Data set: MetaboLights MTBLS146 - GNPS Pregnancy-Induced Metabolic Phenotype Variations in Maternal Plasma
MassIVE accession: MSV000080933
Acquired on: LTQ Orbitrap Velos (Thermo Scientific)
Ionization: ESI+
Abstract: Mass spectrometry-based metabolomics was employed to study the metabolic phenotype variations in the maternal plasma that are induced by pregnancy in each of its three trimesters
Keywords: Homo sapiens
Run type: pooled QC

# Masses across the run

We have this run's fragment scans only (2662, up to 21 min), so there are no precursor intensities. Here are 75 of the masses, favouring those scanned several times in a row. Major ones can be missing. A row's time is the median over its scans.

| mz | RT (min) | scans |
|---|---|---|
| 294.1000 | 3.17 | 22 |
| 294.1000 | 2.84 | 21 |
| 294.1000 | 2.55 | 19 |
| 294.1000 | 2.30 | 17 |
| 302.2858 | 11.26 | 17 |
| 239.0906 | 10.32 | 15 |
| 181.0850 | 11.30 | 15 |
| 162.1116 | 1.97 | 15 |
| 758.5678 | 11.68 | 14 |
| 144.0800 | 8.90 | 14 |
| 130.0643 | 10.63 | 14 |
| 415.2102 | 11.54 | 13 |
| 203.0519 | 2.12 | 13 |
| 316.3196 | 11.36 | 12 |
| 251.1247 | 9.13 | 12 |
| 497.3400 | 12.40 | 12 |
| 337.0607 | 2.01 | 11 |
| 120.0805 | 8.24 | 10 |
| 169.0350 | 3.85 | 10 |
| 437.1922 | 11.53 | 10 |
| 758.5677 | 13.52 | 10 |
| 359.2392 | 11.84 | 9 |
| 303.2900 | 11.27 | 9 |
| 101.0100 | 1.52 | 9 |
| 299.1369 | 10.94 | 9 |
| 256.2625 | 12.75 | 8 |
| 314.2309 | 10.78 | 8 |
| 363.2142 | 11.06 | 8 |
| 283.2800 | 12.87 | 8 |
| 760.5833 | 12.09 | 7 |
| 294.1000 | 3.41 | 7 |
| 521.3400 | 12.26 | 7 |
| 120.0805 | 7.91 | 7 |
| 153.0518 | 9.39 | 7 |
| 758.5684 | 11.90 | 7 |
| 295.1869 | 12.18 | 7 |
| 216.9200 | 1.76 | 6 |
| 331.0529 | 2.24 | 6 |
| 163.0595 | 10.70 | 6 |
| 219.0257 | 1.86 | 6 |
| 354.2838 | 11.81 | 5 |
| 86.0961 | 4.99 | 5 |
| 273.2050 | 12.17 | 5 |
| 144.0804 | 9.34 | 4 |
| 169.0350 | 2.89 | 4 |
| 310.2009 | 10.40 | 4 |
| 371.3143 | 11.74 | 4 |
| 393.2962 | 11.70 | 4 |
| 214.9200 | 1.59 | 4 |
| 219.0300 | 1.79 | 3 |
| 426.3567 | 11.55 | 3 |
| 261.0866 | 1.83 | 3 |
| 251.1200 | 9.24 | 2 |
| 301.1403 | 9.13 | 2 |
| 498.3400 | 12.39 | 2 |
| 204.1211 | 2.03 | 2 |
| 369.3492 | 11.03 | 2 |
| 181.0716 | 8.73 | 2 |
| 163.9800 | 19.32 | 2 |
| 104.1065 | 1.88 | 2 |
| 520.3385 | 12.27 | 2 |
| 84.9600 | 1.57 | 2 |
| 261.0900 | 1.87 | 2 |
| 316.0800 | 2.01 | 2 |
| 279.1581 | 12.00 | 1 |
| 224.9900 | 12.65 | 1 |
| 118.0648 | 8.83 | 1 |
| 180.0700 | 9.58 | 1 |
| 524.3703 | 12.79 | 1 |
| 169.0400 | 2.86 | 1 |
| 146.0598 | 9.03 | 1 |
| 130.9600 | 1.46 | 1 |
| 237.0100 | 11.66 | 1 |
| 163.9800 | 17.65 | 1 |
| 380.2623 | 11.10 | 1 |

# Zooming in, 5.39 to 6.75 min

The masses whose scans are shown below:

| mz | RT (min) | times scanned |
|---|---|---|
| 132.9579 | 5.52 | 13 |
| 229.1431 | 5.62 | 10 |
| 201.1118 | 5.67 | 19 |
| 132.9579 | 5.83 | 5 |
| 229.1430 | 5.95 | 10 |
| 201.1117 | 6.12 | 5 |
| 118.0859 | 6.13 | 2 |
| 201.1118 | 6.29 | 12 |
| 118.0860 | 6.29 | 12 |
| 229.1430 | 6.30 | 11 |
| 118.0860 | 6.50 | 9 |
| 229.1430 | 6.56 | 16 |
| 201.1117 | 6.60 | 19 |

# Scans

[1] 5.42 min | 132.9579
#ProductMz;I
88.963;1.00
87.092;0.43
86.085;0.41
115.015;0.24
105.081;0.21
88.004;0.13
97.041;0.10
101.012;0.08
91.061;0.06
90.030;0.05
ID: Reads as inorganic or metal-containing ion. This scan alone may not settle the call. Estimated probability 0.76.

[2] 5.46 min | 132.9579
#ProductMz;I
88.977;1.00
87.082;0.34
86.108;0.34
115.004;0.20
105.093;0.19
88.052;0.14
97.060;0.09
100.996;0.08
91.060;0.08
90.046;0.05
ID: Reads as inorganic or metal-containing ion. This scan alone may not settle the call. Estimated probability 0.77.

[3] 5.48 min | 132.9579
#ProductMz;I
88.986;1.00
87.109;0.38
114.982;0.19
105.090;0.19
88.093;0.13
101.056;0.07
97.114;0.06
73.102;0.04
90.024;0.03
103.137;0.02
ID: Reads as inorganic or metal-containing ion. This scan alone may not settle the call. Estimated probability 0.74.

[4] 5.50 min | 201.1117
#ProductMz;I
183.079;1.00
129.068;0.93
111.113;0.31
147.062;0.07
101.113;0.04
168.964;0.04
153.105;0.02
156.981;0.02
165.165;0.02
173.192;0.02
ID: Tentative composition C10H17O4+. This scan alone may not settle the call. Some main peaks are unassigned, so the spectrum may be mixed.

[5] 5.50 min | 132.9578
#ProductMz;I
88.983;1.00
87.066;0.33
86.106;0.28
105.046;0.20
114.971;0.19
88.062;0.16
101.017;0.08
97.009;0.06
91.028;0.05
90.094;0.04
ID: Reads as inorganic or metal-containing ion. This scan alone may not settle the call. Estimated probability 0.55.

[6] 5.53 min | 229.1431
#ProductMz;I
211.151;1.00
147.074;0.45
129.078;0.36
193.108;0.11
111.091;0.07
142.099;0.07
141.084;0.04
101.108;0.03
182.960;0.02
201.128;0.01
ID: Tentative composition C12H21O4+. This scan alone may not settle the call. Some main peaks are unassigned, so the spectrum may be mixed.

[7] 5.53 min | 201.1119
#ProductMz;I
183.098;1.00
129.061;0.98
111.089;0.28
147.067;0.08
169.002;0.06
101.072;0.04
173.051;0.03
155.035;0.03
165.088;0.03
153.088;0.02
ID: Tentative composition C10H17O4+. This scan alone may not settle the call. Some main peaks are unassigned, so the spectrum may be mixed.

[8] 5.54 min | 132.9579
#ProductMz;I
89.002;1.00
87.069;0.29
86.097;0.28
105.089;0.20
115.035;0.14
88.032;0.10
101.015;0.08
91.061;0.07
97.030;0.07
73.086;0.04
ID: Reads as inorganic or metal-containing ion. This scan alone may not settle the call. Estimated probability 0.75.

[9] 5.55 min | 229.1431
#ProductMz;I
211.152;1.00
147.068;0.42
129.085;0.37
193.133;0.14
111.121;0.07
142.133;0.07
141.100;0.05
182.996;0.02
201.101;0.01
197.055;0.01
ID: The ion is C12H21O4+. This scan alone may not settle the call. Some main peaks are unassigned, so the spectrum may be mixed.

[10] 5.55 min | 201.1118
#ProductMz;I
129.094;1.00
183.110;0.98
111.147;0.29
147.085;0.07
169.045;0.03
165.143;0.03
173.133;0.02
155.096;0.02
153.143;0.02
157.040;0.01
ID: Tentative composition C10H17O4+. This scan alone may not settle the call. Some main peaks are unassigned, so the spectrum may be mixed.

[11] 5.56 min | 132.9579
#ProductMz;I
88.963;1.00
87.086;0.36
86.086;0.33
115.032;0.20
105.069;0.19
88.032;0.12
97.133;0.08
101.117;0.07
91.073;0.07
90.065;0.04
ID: Reads as inorganic or metal-containing ion. This scan alone may not settle the call. Estimated probability 0.72.

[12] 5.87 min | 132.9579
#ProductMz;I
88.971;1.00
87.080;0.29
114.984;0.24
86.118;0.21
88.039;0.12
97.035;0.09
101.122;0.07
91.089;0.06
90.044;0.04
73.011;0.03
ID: Reads as inorganic or metal-containing ion. This scan alone may not settle the call. Estimated probability 0.72.

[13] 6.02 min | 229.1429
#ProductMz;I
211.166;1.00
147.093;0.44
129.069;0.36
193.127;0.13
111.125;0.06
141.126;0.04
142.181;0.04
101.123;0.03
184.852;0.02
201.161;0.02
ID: Tentative composition C12H21O4+. This scan alone may not settle the call. Some main peaks are unassigned, so the spectrum may be mixed.

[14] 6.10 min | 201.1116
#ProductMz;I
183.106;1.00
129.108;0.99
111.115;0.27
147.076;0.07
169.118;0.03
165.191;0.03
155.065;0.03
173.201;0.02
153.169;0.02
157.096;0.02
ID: Tentative composition C10H17O4+. This scan alone may not settle the call. Some main peaks are unassigned, so the spectrum may be mixed.

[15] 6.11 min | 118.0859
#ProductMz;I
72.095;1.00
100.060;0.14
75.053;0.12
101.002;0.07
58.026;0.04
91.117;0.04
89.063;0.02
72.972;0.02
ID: Tentative composition C5H12NO2+.

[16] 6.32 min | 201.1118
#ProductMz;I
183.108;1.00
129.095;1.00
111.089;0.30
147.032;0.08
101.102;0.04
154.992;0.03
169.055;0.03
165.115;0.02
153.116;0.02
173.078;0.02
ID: Tentative composition C10H17O4+. This scan alone may not settle the call. Some main peaks are unassigned, so the spectrum may be mixed.

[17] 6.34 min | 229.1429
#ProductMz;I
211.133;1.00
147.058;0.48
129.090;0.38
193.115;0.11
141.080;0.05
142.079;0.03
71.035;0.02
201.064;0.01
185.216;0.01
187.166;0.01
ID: Tentative composition C12H21O4+. This scan alone may not settle the call. Estimated probability 0.86.
Peak formulas, by exact mass:
  m/z 129.090 C7H13O2+ loss of C5H8O2
  m/z 211.133 C12H19O3+ loss of H2O

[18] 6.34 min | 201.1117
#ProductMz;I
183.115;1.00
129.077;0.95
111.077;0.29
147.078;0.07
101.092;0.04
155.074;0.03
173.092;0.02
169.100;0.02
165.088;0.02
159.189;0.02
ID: Tentative composition C10H17O4+. This scan alone may not settle the call. Some main peaks are unassigned, so the spectrum may be mixed.

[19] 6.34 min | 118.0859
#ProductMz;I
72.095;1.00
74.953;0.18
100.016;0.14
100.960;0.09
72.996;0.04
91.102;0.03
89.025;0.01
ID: Tentative composition C5H12NO2+. Some main peaks are unassigned, so the spectrum may be mixed.

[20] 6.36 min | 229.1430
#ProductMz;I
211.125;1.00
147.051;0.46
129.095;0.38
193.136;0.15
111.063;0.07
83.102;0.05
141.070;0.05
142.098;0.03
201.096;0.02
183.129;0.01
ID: Tentative composition C12H21O4+. This scan alone may not settle the call. Some main peaks are unassigned, so the spectrum may be mixed.

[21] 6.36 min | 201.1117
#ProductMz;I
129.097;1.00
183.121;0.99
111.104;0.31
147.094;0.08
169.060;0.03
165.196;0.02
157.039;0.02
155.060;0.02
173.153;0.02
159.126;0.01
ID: Tentative composition C10H17O4+. This scan alone may not settle the call. Some main peaks are unassigned, so the spectrum may be mixed.

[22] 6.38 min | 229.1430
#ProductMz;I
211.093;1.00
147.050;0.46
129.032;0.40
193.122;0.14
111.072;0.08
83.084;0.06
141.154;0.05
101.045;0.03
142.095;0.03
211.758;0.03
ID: Tentative composition C12H21O4+. This scan alone may not settle the call. Some main peaks are unassigned, so the spectrum may be mixed.

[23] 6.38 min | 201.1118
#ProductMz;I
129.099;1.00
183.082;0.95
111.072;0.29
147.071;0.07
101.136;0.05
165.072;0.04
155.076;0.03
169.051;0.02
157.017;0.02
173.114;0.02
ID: Tentative composition C10H17O4+. This scan alone may not settle the call. Some main peaks are unassigned, so the spectrum may be mixed.

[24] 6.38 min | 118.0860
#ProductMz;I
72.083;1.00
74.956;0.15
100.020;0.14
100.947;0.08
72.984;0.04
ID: Tentative composition C5H12NO2+.

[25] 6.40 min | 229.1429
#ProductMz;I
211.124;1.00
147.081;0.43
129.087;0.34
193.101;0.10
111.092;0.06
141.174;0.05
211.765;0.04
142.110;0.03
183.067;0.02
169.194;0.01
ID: Tentative composition C12H21O4+. This scan alone may not settle the call. Some main peaks are unassigned, so the spectrum may be mixed.

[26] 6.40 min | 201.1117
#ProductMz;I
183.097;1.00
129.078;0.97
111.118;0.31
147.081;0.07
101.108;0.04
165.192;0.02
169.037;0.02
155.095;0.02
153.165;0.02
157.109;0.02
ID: Tentative composition C10H17O4+. This scan alone may not settle the call.

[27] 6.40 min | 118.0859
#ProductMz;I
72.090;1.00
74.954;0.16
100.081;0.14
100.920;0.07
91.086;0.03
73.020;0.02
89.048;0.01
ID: Tentative composition C5H12NO2+. Some main peaks are unassigned, so the spectrum may be mixed.

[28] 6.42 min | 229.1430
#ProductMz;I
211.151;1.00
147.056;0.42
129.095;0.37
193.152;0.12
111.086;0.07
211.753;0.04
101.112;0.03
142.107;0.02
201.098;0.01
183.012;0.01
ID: The ion is C12H21O4+. This scan alone may not settle the call. Some main peaks are unassigned, so the spectrum may be mixed.

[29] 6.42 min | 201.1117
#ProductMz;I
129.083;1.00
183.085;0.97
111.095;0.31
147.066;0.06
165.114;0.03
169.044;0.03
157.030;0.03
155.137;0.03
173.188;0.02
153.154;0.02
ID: Tentative composition C10H17O4+. This scan alone may not settle the call. Some main peaks are unassigned, so the spectrum may be mixed.

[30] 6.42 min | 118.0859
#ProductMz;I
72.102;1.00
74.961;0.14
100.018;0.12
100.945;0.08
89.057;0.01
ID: Tentative composition C5H12NO2+. Some main peaks are unassigned, so the spectrum may be mixed.

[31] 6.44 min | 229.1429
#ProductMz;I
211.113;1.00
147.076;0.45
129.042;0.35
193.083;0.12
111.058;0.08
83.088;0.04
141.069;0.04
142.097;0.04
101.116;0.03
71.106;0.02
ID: Tentative composition C12H21O4+. This scan alone may not settle the call. Some main peaks are unassigned, so the spectrum may be mixed.

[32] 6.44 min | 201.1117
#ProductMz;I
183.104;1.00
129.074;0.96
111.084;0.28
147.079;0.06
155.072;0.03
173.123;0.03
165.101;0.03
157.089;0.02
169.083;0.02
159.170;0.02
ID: Tentative composition C10H17O4+. This scan alone may not settle the call. Some main peaks are unassigned, so the spectrum may be mixed.

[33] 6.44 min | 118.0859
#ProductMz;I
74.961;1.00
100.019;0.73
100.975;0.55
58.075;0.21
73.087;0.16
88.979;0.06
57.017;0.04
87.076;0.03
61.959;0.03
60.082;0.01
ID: Tentative composition C5H12NO2+. This scan alone may not settle the call. Some main peaks are unassigned, so the spectrum may be mixed.

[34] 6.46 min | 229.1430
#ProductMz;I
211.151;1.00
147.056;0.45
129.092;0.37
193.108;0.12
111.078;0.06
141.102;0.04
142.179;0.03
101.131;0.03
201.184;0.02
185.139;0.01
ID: Tentative composition C12H21O4+. This scan alone may not settle the call. Some main peaks are unassigned, so the spectrum may be mixed.

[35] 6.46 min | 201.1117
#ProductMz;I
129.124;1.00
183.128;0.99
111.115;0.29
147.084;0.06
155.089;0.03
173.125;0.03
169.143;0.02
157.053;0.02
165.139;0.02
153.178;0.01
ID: Tentative composition C10H17O4+. This scan alone may not settle the call. Some main peaks are unassigned, so the spectrum may be mixed.

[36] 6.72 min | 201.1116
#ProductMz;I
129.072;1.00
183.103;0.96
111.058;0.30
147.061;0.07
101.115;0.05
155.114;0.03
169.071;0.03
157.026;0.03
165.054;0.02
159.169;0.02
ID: Tentative composition C10H17O4+. This scan alone may not settle the call. Some main peaks are unassigned, so the spectrum may be mixed.

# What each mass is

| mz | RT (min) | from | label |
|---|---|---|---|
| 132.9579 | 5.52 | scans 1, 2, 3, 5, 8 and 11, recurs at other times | probably an inorganic or metal-containing ion (perhaps background, or a peak's tail) |
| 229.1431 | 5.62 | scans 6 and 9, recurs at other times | tentatively C12H21O4+ (the spectrum may be mixed) (perhaps background, or a peak's tail) |
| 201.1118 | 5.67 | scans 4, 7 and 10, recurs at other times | tentatively C10H17O4+ (the spectrum may be mixed) (perhaps background, or a peak's tail) |
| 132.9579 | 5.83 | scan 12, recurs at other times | probably an inorganic or metal-containing ion (perhaps background, or a peak's tail) |
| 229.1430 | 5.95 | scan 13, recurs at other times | tentatively C12H21O4+ (the spectrum may be mixed) (perhaps background, or a peak's tail) |
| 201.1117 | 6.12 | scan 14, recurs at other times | tentatively C10H17O4+ (the spectrum may be mixed) (perhaps background, or a peak's tail) |
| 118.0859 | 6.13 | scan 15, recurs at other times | tentatively C5H12NO2+ (perhaps background, or a peak's tail) |
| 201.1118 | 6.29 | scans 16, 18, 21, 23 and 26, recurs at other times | tentatively C10H17O4+ (the spectrum may be mixed) (perhaps background, or a peak's tail) |
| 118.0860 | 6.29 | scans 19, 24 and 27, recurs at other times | tentatively C5H12NO2+ (the spectrum may be mixed) (perhaps background, or a peak's tail) |
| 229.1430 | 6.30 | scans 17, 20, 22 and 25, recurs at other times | tentatively C12H21O4+ (perhaps background, or a peak's tail) |
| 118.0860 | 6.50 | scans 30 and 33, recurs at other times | tentatively C5H12NO2+ (the spectrum may be mixed) (perhaps background, or a peak's tail) |
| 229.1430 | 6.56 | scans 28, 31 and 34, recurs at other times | probably C12H21O4+ (the spectrum may be mixed) (perhaps background, or a peak's tail) |
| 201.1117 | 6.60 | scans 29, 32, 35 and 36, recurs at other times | tentatively C10H17O4+ (the spectrum may be mixed) (perhaps background, or a peak's tail) |